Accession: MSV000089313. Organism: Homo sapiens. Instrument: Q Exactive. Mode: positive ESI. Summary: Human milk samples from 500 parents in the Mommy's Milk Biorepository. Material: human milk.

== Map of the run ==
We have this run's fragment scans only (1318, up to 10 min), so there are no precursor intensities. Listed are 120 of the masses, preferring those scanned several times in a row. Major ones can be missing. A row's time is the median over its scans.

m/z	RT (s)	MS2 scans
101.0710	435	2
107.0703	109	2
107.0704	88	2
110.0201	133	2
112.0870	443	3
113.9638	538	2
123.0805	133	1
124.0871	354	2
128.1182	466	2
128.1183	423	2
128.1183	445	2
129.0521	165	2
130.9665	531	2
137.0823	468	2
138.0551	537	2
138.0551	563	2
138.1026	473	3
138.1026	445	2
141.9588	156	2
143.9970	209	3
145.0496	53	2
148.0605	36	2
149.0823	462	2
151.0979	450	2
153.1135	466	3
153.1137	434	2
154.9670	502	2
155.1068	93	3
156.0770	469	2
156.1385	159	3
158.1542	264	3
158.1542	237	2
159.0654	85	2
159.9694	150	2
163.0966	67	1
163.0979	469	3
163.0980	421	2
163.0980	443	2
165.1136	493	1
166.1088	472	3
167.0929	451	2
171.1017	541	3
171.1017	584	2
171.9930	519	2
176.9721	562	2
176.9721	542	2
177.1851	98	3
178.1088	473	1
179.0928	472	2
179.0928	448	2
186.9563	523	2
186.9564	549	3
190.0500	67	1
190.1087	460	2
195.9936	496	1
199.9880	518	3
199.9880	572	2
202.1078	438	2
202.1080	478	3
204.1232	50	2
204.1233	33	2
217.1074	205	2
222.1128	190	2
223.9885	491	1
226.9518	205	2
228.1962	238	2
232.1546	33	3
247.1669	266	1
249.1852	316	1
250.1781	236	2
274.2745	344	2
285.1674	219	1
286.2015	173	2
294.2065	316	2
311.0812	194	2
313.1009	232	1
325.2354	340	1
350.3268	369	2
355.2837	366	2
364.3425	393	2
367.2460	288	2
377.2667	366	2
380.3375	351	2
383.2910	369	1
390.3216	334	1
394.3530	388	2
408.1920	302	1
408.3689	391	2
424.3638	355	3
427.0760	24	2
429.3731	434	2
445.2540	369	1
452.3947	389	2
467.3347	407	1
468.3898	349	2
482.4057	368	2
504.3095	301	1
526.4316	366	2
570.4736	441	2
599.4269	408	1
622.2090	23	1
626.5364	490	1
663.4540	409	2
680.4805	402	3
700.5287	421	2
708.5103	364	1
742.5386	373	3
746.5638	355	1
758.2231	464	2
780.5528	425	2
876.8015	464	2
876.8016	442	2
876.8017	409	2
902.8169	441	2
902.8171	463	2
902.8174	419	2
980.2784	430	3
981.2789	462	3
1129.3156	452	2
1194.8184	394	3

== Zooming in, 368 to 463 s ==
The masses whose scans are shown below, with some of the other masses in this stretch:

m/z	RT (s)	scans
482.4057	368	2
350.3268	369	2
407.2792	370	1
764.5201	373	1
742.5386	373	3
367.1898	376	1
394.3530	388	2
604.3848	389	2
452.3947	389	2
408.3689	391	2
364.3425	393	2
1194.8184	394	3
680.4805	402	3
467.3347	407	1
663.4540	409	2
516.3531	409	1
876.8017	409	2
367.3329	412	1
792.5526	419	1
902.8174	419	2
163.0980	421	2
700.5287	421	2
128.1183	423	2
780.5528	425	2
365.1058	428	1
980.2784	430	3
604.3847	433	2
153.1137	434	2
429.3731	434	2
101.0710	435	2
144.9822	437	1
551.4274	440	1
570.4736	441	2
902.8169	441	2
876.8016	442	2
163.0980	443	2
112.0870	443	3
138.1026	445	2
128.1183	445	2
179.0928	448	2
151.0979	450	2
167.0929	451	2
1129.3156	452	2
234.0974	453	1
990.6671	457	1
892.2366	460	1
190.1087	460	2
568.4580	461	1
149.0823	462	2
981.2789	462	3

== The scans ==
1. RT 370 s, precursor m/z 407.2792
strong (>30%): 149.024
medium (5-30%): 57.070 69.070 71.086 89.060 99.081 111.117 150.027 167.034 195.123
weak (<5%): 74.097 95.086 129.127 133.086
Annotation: Ion C24H39O5+, likely [M+H]+ of C24H38O5; structure open. Confidence 0.75.
Annotated peaks:
- m/z 57.070 C4H9+
- m/z 69.070 C5H9+
- m/z 71.086 C5H11+
- m/z 99.081 C6H11O+
- m/z 111.117 C8H15+
- m/z 129.127 C8H17O+
- m/z 149.024 C8H5O3+
- m/z 167.034 C8H7O4+
- m/z 195.123 C8H19O5+

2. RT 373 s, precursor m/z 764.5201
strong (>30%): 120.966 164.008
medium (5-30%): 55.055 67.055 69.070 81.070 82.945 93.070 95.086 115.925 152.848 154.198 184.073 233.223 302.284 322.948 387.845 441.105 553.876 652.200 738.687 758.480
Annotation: Ion formula probably C41H76NNaO8P+. Confidence 0.79. Likely class: Glycerophospholipids.
Annotated peaks:
- m/z 55.055 C4H7+
- m/z 67.055 C5H7+
- m/z 69.070 C5H9+
- m/z 81.070 C6H9+
- m/z 93.070 C7H9+
- m/z 95.086 C7H11+
- m/z 164.008 C2H8NNaO4P+
- m/z 302.284 C21H36N+

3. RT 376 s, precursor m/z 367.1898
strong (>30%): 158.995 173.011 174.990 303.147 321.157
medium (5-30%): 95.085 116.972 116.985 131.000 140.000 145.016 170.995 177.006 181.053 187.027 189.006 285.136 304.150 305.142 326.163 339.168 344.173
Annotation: Low-mass fragments fit 95.085 C7H11+.

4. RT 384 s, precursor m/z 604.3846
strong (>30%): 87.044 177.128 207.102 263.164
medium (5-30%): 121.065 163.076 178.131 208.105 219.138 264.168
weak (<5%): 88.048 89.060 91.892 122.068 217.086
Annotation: Likely Cc1cc(CCC(=O)OCCOCCOCCOC(=O)CCc2cc(C)c(O)c(C(C)(C)C)c2)cc(C(C)(C)C)c1O (C34H50O8, [M+NH4]+). Confidence 0.85. Likely class: Benzene and substituted derivatives.
Structure candidates for C34H50O8 [M+NH4]+, most likely first:
- Cc1cc(CCC(=O)OCCOCCOCCOC(=O)CCc2cc(C)c(O)c(C(C)(C)C)c2)cc(C(C)(C)C)c1O (0.85)
- not listed (0.15)
Annotated peaks:
- m/z 87.044 C4H7O2+
- m/z 121.065 C8H9O+
- m/z 163.076 C10H11O2+
- m/z 177.128 C12H17O+
- m/z 207.102 C12H15O3+
- m/z 219.138 C14H19O2+
- m/z 263.164 C16H23O3+

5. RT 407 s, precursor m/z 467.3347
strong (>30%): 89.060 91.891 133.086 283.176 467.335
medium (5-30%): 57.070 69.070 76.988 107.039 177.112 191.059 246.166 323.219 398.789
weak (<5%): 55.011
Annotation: Low-mass fragments fit 133.086 C6H13O3+, 89.060 C4H9O2+, 69.070 C5H9+. Commonly read as 133.086 (polyethylene glycol unit), 89.060 (polyethylene glycol unit), though other structures fit.

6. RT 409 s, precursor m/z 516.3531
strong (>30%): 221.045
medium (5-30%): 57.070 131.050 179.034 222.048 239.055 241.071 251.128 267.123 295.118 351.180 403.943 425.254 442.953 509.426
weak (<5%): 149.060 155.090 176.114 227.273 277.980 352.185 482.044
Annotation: Ion C27H50NO8+, likely [M+NH4]+ of C27H46O8; structure open. Confidence 0.79.
Annotated peaks:
- m/z 57.070 C4H9+
- m/z 131.050 C9H7O+
- m/z 149.060 C9H9O2+
- m/z 179.034 C9H7O4+
- m/z 221.045 C11H9O5+
- m/z 227.273 C16H35+
- m/z 239.055 C11H11O6+
- m/z 241.071 C11H13O6+
- m/z 251.128 C14H19O4+
- m/z 267.123 C14H19O5+

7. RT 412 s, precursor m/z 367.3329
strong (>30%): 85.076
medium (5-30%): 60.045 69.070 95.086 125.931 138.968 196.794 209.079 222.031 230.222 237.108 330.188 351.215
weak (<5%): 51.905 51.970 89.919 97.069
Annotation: Low-mass fragments fit 95.086 C7H11+, 85.076 C4H9N2+, 69.070 C5H9+, 60.045 C2H6NO+. Candidate ion formulas, none certain: C22H43N2O2+, score 0.32.

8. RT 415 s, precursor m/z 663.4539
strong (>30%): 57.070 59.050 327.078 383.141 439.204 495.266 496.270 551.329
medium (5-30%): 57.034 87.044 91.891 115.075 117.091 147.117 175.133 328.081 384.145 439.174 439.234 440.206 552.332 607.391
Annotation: [M+H]+ of C42H63O4P; a weak lead is Tris(2,4-di-tert-butylphenyl)phosphate, CC(C)(C)c1ccc(OP(=O)(Oc2ccc(C(C)(C)C)cc2C(C)(C)C)Oc2ccc(C(C)(C)C)cc2C(C)(C)C)c(C(C)(C)C)c1 or something close to it. Confidence 0.65. Likely class: Organic phosphoric acids and derivatives.
Structure candidates for C42H63O4P [M+H]+, most likely first:
- Tris(2,4-di-tert-butylphenyl)phosphate, CC(C)(C)c1ccc(OP(=O)(Oc2ccc(C(C)(C)C)cc2C(C)(C)C)Oc2ccc(C(C)(C)C)cc2C(C)(C)C)c(C(C)(C)C)c1 (0.43)
- not listed (0.57)
Annotated peaks:
- m/z 57.034 C3H5O+
- m/z 57.070 C4H9+
- m/z 59.050 C3H7O+
- m/z 147.117 C11H15+
- m/z 327.078 C18H16O4P+
- m/z 383.141 C22H24O4P+
- m/z 439.204 C26H32O4P+
- m/z 495.266 C30H40O4P+
- m/z 551.329 C34H48O4P+
- m/z 607.391 C38H56O4P+ (C4H8 lost)

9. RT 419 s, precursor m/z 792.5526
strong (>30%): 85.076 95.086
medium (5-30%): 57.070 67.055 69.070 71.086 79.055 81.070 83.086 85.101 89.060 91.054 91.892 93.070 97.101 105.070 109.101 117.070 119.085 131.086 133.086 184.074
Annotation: Composition C45H79NO8P+; not identified further. Confidence 0.93. Likely class: Glycerophospholipids. This scan alone may not settle the call.
Annotated peaks:
- m/z 57.070 C4H9+
- m/z 67.055 C5H7+
- m/z 69.070 C5H9+
- m/z 71.086 C5H11+
- m/z 79.055 C6H7+
- m/z 81.070 C6H9+
- m/z 83.086 C6H11+
- m/z 85.101 C6H13+
- m/z 91.054 C7H7+
- m/z 93.070 C7H9+
- m/z 95.086 C7H11+
- m/z 97.101 C7H13+
- m/z 105.070 C8H9+
- m/z 109.101 C8H13+
- m/z 117.070 C9H9+
- m/z 119.085 C9H11+
- m/z 131.086 C10H11+
- m/z 184.074 C5H15NO4P+

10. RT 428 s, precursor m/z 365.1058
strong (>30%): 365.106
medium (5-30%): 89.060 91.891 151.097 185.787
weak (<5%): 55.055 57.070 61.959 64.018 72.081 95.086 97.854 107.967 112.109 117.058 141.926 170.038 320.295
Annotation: Low-mass fragments fit 151.097 C6H15O4+, 95.086 C7H11+, 89.060 C4H9O2+, 72.081 C4H10N+, 64.018 C4H2N+, 57.070 C4H9+, 55.055 C4H7+. Commonly read as 89.060 (polyethylene glycol unit), though other structures fit.

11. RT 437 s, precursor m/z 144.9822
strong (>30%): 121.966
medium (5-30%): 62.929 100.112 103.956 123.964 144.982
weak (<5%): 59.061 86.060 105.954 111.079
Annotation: Reads as inorganic or metal-containing ion. Confidence 0.80.

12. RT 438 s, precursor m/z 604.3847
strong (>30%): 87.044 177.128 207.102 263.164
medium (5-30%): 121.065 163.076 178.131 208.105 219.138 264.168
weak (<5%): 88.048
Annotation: Likely Cc1cc(CCC(=O)OCCOCCOCCOC(=O)CCc2cc(C)c(O)c(C(C)(C)C)c2)cc(C(C)(C)C)c1O (C34H50O8, [M+NH4]+). Confidence 0.85. Likely class: Benzene and substituted derivatives.
Structure candidates for C34H50O8 [M+NH4]+, most likely first:
- Cc1cc(CCC(=O)OCCOCCOCCOC(=O)CCc2cc(C)c(O)c(C(C)(C)C)c2)cc(C(C)(C)C)c1O (0.85)
- not listed (0.15)
Annotated peaks:
- m/z 87.044 C4H7O2+
- m/z 121.065 C8H9O+
- m/z 163.076 C10H11O2+
- m/z 177.128 C12H17O+
- m/z 207.102 C12H15O3+
- m/z 219.138 C14H19O2+
- m/z 263.164 C16H23O3+

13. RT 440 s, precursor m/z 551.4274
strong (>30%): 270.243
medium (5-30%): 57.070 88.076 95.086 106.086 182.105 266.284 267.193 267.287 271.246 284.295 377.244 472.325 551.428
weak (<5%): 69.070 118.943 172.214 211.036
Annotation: Low-mass fragments fit 106.086 C4H12NO2+, 95.086 C7H11+, 88.076 C4H10NO+. Candidate ion formulas, none certain: C28H59N2O8+, score 0.14.

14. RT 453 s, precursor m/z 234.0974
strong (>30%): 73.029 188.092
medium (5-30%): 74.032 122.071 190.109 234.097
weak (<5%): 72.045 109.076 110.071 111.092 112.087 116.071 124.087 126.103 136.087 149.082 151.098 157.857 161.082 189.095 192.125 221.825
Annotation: Ion C9H16NO6+, likely [M+H]+ of C9H15NO6; structure open. Confidence 0.81. Likely class: Carboxylic acids and derivatives. This scan alone may not settle the call.
Structure candidates for C9H15NO6 [M+H]+, most likely first:
- 2-[bis(2-formyloxyethyl)amino]ethyl formate, O=COCCN(CCOC=O)CCOC=O (0.41)
- 3-[bis(2-formyloxyethyl)amino]propanoic acid, O=COCCN(CCOC=O)CCC(=O)O (0.04)
- not listed (0.55)
Annotated peaks:
- m/z 73.029 C3H5O2+
- m/z 116.071 C5H10NO2+
- m/z 188.092 C8H14NO4+ (CH2O2 lost)
- m/z 234.097 precursor

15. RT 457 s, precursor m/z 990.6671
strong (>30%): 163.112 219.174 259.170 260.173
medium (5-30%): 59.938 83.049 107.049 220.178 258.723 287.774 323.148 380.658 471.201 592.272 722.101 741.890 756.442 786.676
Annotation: Ion formula probably C59H92NO11+. Confidence 0.61.
Structure candidates for C59H88O11 [M+NH4]+, most likely first:
- CCC(=O)OCC(COC(=O)CCc1cc(C(C)(C)C)c(O)c(C(C)(C)C)c1)(COC(=O)CCc1cc(C(C)(C)C)c(O)c(C(C)(C)C)c1)COC(=O)CCc1cc(C(C)(C)C)c(O)c(C(C)(C)C)c1 (0.41)
- not listed (0.59)
Annotated peaks:
- m/z 83.049 C5H7O+
- m/z 107.049 C7H7O+
- m/z 163.112 C11H15O+
- m/z 219.174 C15H23O+
- m/z 259.170 C17H23O2+
- m/z 323.148 C17H23O6+
- m/z 471.201 C26H31O8+
- m/z 786.676 C53H88NO3+

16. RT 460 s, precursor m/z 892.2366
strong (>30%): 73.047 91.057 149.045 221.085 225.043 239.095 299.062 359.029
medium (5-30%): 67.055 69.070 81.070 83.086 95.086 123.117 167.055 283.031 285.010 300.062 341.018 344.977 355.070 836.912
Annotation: Reads as siloxane background ion. Confidence 0.95.

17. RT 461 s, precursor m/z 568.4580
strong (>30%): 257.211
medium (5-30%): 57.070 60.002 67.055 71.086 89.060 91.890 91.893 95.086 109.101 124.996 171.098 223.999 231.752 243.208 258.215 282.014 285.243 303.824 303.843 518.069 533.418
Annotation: Ion formula probably C33H62NO6+. Confidence 0.69.
Annotated peaks:
- m/z 57.070 C4H9+
- m/z 67.055 C5H7+
- m/z 71.086 C5H11+
- m/z 95.086 C7H11+
- m/z 109.101 C8H13+
- m/z 257.211 C15H29O3+
- m/z 285.243 C17H33O3+

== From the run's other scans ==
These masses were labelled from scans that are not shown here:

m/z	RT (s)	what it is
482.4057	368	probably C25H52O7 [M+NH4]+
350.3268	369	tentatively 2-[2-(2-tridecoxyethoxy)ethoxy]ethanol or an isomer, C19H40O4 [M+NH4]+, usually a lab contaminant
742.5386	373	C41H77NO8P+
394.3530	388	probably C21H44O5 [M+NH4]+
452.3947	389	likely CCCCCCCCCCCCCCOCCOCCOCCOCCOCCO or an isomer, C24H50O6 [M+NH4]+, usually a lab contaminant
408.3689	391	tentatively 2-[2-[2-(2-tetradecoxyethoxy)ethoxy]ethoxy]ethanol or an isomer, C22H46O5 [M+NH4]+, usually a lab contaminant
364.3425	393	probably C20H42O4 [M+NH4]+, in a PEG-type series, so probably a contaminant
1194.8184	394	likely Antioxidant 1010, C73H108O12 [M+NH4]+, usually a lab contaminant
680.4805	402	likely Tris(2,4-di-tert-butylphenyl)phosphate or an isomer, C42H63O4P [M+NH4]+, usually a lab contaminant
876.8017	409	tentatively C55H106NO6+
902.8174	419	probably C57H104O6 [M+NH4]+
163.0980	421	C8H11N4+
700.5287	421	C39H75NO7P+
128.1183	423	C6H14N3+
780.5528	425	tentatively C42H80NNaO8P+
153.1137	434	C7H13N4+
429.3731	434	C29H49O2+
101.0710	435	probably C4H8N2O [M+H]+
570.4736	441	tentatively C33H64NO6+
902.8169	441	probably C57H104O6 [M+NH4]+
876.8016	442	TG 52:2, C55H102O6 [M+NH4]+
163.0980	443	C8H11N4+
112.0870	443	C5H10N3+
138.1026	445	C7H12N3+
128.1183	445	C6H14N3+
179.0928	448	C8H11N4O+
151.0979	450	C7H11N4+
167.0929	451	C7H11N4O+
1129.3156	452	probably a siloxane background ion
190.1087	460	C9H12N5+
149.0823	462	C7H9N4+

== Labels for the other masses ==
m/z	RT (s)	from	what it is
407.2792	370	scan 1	probably C24H38O5 [M+H]+
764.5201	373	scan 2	tentatively C41H76NNaO8P+
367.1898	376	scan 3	not assigned
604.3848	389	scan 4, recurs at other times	likely Cc1cc(CCC(=O)OCCOCCOCCOC(=O)CCc2cc(C)c(O)c(C(C)(C)C)c2)cc(C(C)(C)C)c1O, C34H50O8 [M+NH4]+, usually a lab contaminant (perhaps background, or a peak's tail)
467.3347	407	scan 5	not assigned
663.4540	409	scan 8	tentatively Tris(2,4-di-tert-butylphenyl)phosphate or an isomer, C42H63O4P [M+H]+, usually a lab contaminant
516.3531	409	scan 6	probably C27H46O8 [M+NH4]+
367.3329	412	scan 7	not assigned
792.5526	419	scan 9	probably C45H79NO8P+
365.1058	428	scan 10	not assigned
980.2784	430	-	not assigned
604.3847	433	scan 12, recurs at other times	likely Cc1cc(CCC(=O)OCCOCCOCCOC(=O)CCc2cc(C)c(O)c(C(C)(C)C)c2)cc(C(C)(C)C)c1O, C34H50O8 [M+NH4]+, usually a lab contaminant (perhaps background, or a peak's tail)
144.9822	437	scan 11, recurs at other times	probably an inorganic or metal-containing ion (perhaps background, or a peak's tail)
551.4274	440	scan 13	not assigned
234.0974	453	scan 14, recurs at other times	probably C9H15NO6 [M+H]+ (perhaps background, or a peak's tail)
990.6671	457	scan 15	tentatively C59H92NO11+
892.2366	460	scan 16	probably a siloxane background ion
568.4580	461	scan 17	tentatively C33H62NO6+
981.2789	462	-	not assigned